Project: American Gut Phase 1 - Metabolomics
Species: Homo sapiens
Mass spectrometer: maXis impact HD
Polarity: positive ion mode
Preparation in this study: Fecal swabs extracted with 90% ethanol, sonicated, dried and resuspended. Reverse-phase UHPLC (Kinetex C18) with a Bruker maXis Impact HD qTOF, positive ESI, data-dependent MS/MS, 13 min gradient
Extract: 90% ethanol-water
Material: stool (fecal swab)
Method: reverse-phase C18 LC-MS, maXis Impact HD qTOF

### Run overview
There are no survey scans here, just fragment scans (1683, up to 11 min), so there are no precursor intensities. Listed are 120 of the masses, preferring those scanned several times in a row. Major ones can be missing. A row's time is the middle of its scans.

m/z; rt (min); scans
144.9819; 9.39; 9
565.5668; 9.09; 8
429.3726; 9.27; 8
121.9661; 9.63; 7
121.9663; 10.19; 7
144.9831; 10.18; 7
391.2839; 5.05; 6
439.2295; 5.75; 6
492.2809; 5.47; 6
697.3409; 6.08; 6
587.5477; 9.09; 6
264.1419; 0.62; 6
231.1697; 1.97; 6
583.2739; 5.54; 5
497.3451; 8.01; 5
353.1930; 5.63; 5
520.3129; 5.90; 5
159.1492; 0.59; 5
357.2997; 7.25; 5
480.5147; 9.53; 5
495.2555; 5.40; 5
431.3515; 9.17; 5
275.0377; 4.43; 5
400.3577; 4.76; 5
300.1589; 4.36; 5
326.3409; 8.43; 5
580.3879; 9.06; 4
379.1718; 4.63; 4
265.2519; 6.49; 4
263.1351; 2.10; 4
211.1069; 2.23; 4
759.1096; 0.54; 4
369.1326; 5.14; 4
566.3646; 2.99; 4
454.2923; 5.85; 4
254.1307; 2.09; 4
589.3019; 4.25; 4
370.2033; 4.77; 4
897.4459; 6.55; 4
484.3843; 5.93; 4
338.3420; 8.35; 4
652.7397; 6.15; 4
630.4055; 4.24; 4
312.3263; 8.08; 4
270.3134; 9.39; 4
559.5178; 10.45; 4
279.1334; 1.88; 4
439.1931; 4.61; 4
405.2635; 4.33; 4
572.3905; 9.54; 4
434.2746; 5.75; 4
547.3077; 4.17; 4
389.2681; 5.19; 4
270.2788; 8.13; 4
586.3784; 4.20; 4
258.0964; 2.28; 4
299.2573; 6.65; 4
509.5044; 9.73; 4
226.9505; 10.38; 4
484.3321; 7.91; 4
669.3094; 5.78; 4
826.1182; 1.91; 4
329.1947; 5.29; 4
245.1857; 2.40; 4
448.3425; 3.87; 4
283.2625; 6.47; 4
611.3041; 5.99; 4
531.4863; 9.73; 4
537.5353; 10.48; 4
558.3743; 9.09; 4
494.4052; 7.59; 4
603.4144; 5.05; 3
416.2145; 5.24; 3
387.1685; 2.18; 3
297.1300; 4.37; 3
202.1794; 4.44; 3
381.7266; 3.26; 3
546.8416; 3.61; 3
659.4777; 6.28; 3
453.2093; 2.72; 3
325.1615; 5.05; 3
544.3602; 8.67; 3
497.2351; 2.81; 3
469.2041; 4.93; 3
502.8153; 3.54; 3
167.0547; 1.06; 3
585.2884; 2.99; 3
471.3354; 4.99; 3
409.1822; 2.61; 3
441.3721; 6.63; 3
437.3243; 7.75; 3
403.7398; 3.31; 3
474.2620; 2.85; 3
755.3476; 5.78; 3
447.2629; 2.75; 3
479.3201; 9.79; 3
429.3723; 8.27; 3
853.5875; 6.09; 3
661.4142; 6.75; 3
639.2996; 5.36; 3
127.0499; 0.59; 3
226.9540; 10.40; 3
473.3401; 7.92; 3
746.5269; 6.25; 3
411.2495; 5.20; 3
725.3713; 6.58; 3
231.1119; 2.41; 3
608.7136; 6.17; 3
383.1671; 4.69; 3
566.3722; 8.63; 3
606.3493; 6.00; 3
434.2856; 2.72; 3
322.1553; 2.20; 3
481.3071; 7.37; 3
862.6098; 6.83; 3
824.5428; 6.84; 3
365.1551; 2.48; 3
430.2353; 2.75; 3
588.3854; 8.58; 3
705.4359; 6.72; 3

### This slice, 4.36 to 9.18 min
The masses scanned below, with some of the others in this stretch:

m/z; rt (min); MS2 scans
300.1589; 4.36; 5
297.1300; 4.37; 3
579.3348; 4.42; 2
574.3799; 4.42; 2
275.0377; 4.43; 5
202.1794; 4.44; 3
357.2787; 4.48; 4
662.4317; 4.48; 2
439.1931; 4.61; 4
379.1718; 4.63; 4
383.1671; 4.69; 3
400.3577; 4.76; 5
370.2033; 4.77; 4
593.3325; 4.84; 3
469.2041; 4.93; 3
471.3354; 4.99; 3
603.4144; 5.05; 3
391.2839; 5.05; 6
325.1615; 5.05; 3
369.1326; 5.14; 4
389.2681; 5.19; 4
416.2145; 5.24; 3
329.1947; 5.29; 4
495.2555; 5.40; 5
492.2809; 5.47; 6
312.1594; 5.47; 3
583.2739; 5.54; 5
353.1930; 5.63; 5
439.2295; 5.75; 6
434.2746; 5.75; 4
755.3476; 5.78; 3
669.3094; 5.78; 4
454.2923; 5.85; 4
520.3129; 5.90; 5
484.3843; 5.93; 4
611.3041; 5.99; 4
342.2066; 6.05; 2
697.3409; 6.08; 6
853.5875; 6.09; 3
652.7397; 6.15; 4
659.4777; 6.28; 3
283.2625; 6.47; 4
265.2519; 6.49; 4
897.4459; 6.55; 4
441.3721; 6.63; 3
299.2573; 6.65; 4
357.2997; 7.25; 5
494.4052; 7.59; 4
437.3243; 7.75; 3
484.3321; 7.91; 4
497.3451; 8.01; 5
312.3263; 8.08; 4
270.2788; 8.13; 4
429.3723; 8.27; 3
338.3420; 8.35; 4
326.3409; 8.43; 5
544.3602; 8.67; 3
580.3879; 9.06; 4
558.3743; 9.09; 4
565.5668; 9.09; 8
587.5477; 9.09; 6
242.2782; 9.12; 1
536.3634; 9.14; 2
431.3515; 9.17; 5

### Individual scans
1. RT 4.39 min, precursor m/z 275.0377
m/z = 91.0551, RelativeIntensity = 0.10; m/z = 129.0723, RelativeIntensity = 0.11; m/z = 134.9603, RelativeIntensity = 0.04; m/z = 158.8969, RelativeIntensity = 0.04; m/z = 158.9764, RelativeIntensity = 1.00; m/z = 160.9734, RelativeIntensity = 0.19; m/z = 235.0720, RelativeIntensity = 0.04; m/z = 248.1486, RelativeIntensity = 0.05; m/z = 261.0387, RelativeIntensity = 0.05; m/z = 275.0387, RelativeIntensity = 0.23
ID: The ion is C16H13Cl2+. A better scan would help confirm this. Confidence 0.94.
Peak formulas, by exact mass: 275.0387: C16H13Cl2+ (precursor); 158.9764: C7H5Cl2+; 91.0551: C7H7+

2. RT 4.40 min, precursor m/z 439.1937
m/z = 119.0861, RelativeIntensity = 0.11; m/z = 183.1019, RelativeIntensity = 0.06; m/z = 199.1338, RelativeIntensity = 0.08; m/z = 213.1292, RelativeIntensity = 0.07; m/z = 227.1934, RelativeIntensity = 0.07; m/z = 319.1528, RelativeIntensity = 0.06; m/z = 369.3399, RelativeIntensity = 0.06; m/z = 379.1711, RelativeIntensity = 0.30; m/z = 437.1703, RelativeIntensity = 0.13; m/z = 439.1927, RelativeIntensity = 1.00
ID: Ion formula probably C20H32NaO9+. A better scan would help confirm this.

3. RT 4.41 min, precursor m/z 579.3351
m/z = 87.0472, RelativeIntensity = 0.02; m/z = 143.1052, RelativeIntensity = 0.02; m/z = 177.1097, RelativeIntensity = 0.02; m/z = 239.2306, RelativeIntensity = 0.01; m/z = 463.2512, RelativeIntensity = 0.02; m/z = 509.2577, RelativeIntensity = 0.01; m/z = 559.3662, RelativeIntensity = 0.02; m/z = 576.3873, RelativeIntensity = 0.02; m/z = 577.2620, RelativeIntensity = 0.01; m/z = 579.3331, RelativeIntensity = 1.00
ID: Ion formula probably C26H52NaO12+. This ion alone may not settle the call.

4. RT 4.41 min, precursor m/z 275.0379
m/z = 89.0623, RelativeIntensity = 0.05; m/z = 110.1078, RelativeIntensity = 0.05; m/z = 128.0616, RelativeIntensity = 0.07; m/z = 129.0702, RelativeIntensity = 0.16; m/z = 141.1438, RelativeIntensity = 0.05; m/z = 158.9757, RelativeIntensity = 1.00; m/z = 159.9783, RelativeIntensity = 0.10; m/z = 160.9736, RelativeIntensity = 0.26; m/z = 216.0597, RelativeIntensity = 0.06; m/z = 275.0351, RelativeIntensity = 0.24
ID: Ion formula probably C16H13Cl2+. A better scan would help confirm this.

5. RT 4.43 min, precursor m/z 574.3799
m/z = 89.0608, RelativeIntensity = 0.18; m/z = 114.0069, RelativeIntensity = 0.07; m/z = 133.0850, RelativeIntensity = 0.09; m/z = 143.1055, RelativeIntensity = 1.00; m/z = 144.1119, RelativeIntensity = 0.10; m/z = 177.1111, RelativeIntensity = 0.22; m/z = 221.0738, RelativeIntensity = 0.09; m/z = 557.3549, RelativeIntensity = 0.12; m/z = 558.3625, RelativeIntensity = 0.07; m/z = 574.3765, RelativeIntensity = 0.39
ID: The ion is C26H56NO12+. A better scan would help confirm this.

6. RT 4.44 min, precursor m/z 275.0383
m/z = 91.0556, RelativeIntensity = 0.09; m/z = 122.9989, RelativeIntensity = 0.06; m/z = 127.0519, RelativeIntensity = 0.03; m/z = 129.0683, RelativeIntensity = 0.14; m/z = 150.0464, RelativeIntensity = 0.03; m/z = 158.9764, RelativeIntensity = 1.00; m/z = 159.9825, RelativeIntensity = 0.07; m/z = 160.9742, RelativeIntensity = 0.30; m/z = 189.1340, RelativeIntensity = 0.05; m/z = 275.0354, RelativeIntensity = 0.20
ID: Ion formula probably C16H13Cl2+. A better scan would help confirm this. Confidence 0.84.
Candidates for C16H14Cl2O [M+H-H2O]+, with the chance of each: 4-(3,4-dichlorophenyl)-1,2,3,4-tetrahydronaphthalen-1-ol, OC1CCC(c2ccc(Cl)c(Cl)c2)c2ccccc21, p=0.12; something else, p=0.88
Peak formulas, by exact mass: 158.9764: C7H5Cl2+; 122.9989: C7H4Cl+

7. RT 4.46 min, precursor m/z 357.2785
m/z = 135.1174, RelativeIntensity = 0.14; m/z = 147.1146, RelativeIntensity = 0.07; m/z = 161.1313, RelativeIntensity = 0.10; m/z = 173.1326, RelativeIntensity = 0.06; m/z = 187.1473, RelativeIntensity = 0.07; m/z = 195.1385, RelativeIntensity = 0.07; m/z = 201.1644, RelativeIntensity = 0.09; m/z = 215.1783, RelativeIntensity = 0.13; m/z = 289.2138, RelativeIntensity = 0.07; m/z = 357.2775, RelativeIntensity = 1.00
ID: The ion is C24H37O2+.

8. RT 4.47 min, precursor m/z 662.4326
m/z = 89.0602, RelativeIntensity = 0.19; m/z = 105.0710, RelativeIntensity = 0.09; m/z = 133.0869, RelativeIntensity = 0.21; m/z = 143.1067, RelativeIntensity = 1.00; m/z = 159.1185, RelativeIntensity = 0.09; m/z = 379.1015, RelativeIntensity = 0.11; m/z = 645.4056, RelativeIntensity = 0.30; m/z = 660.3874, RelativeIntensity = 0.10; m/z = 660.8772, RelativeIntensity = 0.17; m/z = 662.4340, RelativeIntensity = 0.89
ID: Ion formula probably C30H64NO14+. Confidence 0.59.
Peak formulas, by exact mass: 662.4340: C30H64NO14+ (precursor); 645.4056: C30H61O14+ loss of NH3; 143.1067: C8H15O2+; 133.0869: C6H13O3+; 105.0710: C8H9+; 89.0602: C4H9O2+

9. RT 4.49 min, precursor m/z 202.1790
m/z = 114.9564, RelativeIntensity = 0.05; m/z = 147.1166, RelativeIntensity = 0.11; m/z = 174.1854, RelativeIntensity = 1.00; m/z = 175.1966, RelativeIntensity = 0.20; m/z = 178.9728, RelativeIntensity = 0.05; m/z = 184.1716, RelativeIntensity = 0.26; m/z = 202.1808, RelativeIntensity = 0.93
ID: Ion C11H24NO2+, likely [M+H]+ of C11H23NO2; structure open. A better scan would help confirm this. Confidence 0.86.
Peak formulas, by exact mass: 202.1808: C11H24NO2+ (precursor); 174.1854: C10H24NO+ loss of CO

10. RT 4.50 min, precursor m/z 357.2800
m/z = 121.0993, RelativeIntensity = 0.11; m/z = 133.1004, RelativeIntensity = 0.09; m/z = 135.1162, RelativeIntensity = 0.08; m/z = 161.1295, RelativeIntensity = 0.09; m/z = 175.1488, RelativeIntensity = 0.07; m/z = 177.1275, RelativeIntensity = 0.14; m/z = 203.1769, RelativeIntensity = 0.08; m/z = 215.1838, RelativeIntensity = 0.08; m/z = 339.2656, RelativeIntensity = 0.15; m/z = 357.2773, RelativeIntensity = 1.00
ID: Ion formula probably C24H37O2+.

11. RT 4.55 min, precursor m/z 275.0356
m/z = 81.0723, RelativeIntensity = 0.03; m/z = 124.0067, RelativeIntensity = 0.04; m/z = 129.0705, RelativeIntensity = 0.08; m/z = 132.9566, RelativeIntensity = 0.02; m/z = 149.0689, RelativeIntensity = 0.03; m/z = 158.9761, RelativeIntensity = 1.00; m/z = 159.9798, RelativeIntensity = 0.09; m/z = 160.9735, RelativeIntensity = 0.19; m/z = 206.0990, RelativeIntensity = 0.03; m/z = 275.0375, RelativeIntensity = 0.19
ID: Likely inorganic or metal-containing ion. A better scan would help confirm this. Confidence 0.78.

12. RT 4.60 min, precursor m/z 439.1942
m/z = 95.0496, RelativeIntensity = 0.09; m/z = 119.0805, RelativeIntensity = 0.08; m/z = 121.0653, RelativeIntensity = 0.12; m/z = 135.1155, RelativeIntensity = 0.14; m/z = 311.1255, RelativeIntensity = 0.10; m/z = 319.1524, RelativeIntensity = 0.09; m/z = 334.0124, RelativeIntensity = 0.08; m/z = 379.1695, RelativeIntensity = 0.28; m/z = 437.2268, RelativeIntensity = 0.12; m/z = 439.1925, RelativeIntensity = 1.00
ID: Ion formula probably C20H32NaO9+. A better scan would help confirm this.

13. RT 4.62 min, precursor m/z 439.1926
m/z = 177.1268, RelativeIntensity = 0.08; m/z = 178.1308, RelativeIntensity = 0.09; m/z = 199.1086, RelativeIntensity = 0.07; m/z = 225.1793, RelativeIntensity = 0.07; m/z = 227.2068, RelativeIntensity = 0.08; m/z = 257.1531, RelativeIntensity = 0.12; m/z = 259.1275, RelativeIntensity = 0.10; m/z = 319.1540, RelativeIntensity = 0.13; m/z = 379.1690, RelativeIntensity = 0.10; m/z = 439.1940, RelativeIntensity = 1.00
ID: Not annotated.

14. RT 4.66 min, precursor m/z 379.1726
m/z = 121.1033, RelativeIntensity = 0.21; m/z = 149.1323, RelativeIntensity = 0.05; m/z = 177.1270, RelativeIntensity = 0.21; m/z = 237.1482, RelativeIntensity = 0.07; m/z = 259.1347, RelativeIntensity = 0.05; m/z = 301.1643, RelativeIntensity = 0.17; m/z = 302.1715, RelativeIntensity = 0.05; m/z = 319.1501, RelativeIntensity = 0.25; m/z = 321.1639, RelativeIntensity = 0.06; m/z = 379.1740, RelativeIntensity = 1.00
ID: Ion formula probably C18H28NaO7+.

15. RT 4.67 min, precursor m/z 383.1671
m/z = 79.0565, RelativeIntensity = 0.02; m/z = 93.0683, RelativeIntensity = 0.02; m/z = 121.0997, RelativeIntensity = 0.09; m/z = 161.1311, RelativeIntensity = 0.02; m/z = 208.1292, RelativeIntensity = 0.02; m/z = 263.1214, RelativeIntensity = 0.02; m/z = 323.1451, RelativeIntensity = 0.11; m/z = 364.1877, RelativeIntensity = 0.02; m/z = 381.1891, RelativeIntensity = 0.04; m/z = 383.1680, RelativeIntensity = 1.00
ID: Ion formula probably C17H28NaO8+.

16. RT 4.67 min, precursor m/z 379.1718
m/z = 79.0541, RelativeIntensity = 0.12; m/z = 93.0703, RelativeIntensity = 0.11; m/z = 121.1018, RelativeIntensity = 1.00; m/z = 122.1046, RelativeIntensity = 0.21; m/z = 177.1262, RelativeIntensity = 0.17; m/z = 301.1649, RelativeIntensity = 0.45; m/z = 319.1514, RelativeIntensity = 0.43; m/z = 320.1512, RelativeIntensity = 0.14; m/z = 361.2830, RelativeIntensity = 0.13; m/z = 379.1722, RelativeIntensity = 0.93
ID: Ion formula probably C18H28NaO7+. A better scan would help confirm this. Confidence 0.82.
Peak formulas, by exact mass: 379.1722: C18H28NaO7+ (precursor); 319.1514: C16H24NaO5+ loss of C2H4O2; 301.1649: C15H25O6+ loss of C3H3NaO; 177.1262: C10H18NaO+; 121.1018: C9H13+; 93.0703: C7H9+; 79.0541: C6H7+

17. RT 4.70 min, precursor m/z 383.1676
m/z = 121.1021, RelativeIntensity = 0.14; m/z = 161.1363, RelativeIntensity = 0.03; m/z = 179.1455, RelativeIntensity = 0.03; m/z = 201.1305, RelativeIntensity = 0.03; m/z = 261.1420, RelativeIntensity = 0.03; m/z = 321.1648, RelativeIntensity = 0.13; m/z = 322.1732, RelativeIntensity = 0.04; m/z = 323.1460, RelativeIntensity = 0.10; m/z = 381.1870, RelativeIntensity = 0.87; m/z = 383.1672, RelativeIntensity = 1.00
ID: Ion formula probably C17H28NaO8+. A better scan would help confirm this.

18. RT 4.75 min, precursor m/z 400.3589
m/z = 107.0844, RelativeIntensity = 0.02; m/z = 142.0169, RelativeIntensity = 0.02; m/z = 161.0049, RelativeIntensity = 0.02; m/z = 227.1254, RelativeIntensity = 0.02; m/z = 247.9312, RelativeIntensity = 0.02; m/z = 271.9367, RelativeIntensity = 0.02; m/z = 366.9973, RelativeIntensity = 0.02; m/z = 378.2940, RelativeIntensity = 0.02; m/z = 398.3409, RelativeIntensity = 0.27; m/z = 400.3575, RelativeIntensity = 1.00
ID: The ion is C27H46NO+. A better scan would help confirm this.

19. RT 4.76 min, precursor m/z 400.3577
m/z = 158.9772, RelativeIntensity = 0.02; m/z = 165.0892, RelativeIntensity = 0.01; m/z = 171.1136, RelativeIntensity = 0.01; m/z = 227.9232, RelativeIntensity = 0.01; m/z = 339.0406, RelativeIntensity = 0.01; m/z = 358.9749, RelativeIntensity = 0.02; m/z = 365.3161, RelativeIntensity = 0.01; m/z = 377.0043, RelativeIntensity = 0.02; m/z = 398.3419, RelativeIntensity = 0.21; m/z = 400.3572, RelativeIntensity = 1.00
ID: The ion is C27H46NO+. A better scan would help confirm this.

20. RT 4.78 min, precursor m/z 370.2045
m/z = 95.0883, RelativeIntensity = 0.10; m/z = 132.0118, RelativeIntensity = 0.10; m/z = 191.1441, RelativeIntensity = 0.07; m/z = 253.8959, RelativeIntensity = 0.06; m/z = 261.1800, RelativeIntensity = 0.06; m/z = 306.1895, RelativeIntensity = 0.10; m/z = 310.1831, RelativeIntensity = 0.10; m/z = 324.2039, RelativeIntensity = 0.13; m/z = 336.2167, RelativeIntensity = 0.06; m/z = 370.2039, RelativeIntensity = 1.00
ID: Ion formula probably C19H32NO4S+. A better scan would help confirm this.

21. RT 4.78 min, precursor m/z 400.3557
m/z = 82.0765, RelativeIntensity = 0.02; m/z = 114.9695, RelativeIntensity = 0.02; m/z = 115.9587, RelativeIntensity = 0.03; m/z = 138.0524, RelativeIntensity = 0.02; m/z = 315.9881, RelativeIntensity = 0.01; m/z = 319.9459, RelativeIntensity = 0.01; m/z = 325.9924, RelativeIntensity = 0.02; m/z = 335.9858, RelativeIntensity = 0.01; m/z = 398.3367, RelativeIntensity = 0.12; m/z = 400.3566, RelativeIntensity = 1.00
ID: Ion formula probably C27H46NO+. A better scan would help confirm this.

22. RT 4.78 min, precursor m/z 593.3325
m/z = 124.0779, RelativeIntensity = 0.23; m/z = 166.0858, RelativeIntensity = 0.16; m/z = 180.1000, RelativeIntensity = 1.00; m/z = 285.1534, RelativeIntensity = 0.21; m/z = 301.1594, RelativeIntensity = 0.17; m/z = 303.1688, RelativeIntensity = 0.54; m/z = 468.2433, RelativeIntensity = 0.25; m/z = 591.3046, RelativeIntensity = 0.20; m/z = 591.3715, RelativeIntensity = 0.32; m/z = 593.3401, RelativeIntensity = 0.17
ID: Ion C33H45N4O6+, likely [M+H]+ of C33H44N4O6; structure open. Confidence 0.89.
Candidates for C33H44N4O6 [M+H]+, with the chance of each: Urobilinogen, CCC1=C(C)C(Cc2[nH]c(Cc3[nH]c(CC4NC(=O)C(C)=C4CC)c(C)c3CCC(=O)O)c(CCC(=O)O)c2C)NC1=O, p=0.47; CCC1=C(C)C(Cc2[nH]c(Cc3[nH]c(C=C4NC(=O)C(C)C4CC)c(C)c3CCC(=O)O)c(CCC(=O)O)c2C)NC1=O, p=0.04; CCC1=C(C)C(Cc2[nH]c(Cc3[nH]c(CC4NC(=O)C(CC)=C4C)c(C)c3CCC(=O)O)c(CCC(=O)O)c2C)NC1=O, p=0.03; something else, p=0.46
Peak formulas, by exact mass: 593.3401: C33H45N4O6+ (precursor); 468.2433: C30H32N2O3+•; 301.1594: C22H21O+; 285.1534: C21H19N+•; 166.0858: C9H12NO2+

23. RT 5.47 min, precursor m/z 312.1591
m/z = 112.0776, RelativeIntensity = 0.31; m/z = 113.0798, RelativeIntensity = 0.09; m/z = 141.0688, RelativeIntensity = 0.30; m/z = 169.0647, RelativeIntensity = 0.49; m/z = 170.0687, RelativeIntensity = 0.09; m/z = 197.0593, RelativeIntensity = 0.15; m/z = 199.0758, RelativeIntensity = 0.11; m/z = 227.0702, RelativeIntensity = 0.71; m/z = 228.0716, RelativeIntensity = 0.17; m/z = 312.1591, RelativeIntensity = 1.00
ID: The ion is C19H22NO3+. Confidence 1.00.
Peak formulas, by exact mass: 312.1591: C19H22NO3+ (precursor); 227.0702: C14H11O3+ loss of C5H11N; 199.0758: C13H11O2+; 197.0593: C13H9O2+; 169.0647: C12H9O+

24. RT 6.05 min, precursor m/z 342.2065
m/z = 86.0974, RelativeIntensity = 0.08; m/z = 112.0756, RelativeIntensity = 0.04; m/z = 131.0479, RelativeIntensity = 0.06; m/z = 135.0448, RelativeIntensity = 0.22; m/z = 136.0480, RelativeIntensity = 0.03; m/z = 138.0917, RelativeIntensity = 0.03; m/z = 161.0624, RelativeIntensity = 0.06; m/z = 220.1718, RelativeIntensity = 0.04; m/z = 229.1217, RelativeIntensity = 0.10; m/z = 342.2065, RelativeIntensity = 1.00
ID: The ion is C21H28NO3+. Confidence 1.00.
Peak formulas, by exact mass: 342.2065: C21H28NO3+ (precursor); 229.1217: C15H17O2+; 138.0917: C8H12NO+; 135.0448: C8H7O2+; 112.0756: C6H10NO+; 86.0974: C5H12N+

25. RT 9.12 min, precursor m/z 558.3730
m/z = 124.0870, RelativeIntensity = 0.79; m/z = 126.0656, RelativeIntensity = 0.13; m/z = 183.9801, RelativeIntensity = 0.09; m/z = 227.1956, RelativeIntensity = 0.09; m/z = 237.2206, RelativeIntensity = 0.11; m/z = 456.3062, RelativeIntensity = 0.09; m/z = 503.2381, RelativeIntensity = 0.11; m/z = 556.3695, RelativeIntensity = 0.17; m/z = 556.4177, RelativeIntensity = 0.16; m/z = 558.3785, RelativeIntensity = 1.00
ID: Small ions: 124.0870 C6H10N3+.

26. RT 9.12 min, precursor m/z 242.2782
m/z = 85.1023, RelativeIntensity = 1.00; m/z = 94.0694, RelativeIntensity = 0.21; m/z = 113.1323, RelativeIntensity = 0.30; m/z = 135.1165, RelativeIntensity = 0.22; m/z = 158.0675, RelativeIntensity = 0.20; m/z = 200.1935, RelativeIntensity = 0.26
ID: No confident match or formula.

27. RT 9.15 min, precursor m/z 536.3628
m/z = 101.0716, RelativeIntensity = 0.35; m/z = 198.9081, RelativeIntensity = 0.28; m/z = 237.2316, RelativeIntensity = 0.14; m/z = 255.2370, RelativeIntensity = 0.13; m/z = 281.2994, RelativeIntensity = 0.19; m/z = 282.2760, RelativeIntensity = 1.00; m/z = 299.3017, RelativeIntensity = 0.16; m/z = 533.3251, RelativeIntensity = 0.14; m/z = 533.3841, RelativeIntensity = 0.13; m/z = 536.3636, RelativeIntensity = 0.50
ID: Small ions: 101.0716 C4H9N2O+.

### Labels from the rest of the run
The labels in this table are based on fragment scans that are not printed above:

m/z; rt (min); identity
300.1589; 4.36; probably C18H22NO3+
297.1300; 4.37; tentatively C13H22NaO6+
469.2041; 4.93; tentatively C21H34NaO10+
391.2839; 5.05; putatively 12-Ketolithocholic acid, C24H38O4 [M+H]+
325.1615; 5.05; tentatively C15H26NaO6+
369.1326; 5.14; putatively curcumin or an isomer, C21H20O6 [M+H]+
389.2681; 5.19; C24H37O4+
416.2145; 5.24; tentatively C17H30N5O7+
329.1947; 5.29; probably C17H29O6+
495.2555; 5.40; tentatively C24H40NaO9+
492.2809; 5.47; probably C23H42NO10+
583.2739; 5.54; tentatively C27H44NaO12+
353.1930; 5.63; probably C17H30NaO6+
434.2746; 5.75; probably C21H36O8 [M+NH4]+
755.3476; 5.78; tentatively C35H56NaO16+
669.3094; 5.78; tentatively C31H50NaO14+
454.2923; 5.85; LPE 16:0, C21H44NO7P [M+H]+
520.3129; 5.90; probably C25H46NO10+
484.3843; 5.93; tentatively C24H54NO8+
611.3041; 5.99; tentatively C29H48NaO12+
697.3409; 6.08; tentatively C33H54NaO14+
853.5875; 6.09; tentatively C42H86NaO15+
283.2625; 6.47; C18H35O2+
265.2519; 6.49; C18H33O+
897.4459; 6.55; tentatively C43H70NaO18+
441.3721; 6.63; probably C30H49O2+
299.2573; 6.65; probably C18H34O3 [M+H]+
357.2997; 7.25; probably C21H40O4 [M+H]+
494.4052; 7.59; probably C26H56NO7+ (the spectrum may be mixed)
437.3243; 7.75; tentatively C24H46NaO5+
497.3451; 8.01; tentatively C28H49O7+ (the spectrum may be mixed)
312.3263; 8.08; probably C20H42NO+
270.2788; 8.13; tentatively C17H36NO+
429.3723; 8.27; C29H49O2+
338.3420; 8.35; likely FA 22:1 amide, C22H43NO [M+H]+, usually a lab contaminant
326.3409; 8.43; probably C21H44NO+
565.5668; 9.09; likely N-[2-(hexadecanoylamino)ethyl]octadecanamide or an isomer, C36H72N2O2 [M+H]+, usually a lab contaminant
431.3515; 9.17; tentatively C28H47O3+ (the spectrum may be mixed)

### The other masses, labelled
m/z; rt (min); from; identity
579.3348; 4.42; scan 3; tentatively C26H52NaO12+
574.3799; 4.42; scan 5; probably C26H56NO12+
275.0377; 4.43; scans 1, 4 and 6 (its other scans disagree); probably C16H13Cl2+
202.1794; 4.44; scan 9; probably C11H23NO2 [M+H]+
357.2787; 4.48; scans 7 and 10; probably C24H37O2+
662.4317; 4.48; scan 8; tentatively C30H64NO14+
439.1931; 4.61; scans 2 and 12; tentatively C20H32NaO9+
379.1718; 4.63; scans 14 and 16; tentatively C18H28NaO7+
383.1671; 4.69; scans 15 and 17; tentatively C17H28NaO8+
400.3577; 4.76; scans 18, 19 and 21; probably C27H46NO+
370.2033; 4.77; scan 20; tentatively C19H32NO4S+
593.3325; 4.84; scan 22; probably C33H44N4O6 [M+H]+
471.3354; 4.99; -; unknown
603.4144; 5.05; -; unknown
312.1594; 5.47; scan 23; C19H22NO3+
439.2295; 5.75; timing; probably [M+Na]+ of the molecule that gives 434.2746 (C21H36O8)
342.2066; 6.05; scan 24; C21H28NO3+
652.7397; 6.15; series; likely an ethoxylated polymer, one of a series 44.026 Da apart in neutral mass
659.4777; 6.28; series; likely an ethoxylated polymer, one of a series 44.026 Da apart in neutral mass
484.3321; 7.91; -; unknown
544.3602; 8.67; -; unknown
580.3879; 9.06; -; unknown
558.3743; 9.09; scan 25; unknown
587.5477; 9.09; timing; probably [M+Na]+ of the molecule that gives 565.5668 (likely N-[2-(hexadecanoylamino)ethyl]octadecanamide or an isomer), usually a lab contaminant
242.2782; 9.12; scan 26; unknown
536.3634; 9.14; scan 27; unknown

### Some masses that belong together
- At 5.75 min, 2 masses probably come from one molecule, C21H36O8: 434.2746 [M+NH4]+ and 439.2295 [M+Na]+.
- At 9.09 min, 2 masses probably come from one molecule, likely N-[2-(hexadecanoylamino)ethyl]octadecanamide or an isomer (C36H72N2O2), usually a lab contaminant: 565.5668 [M+H]+ and 587.5477 [M+Na]+.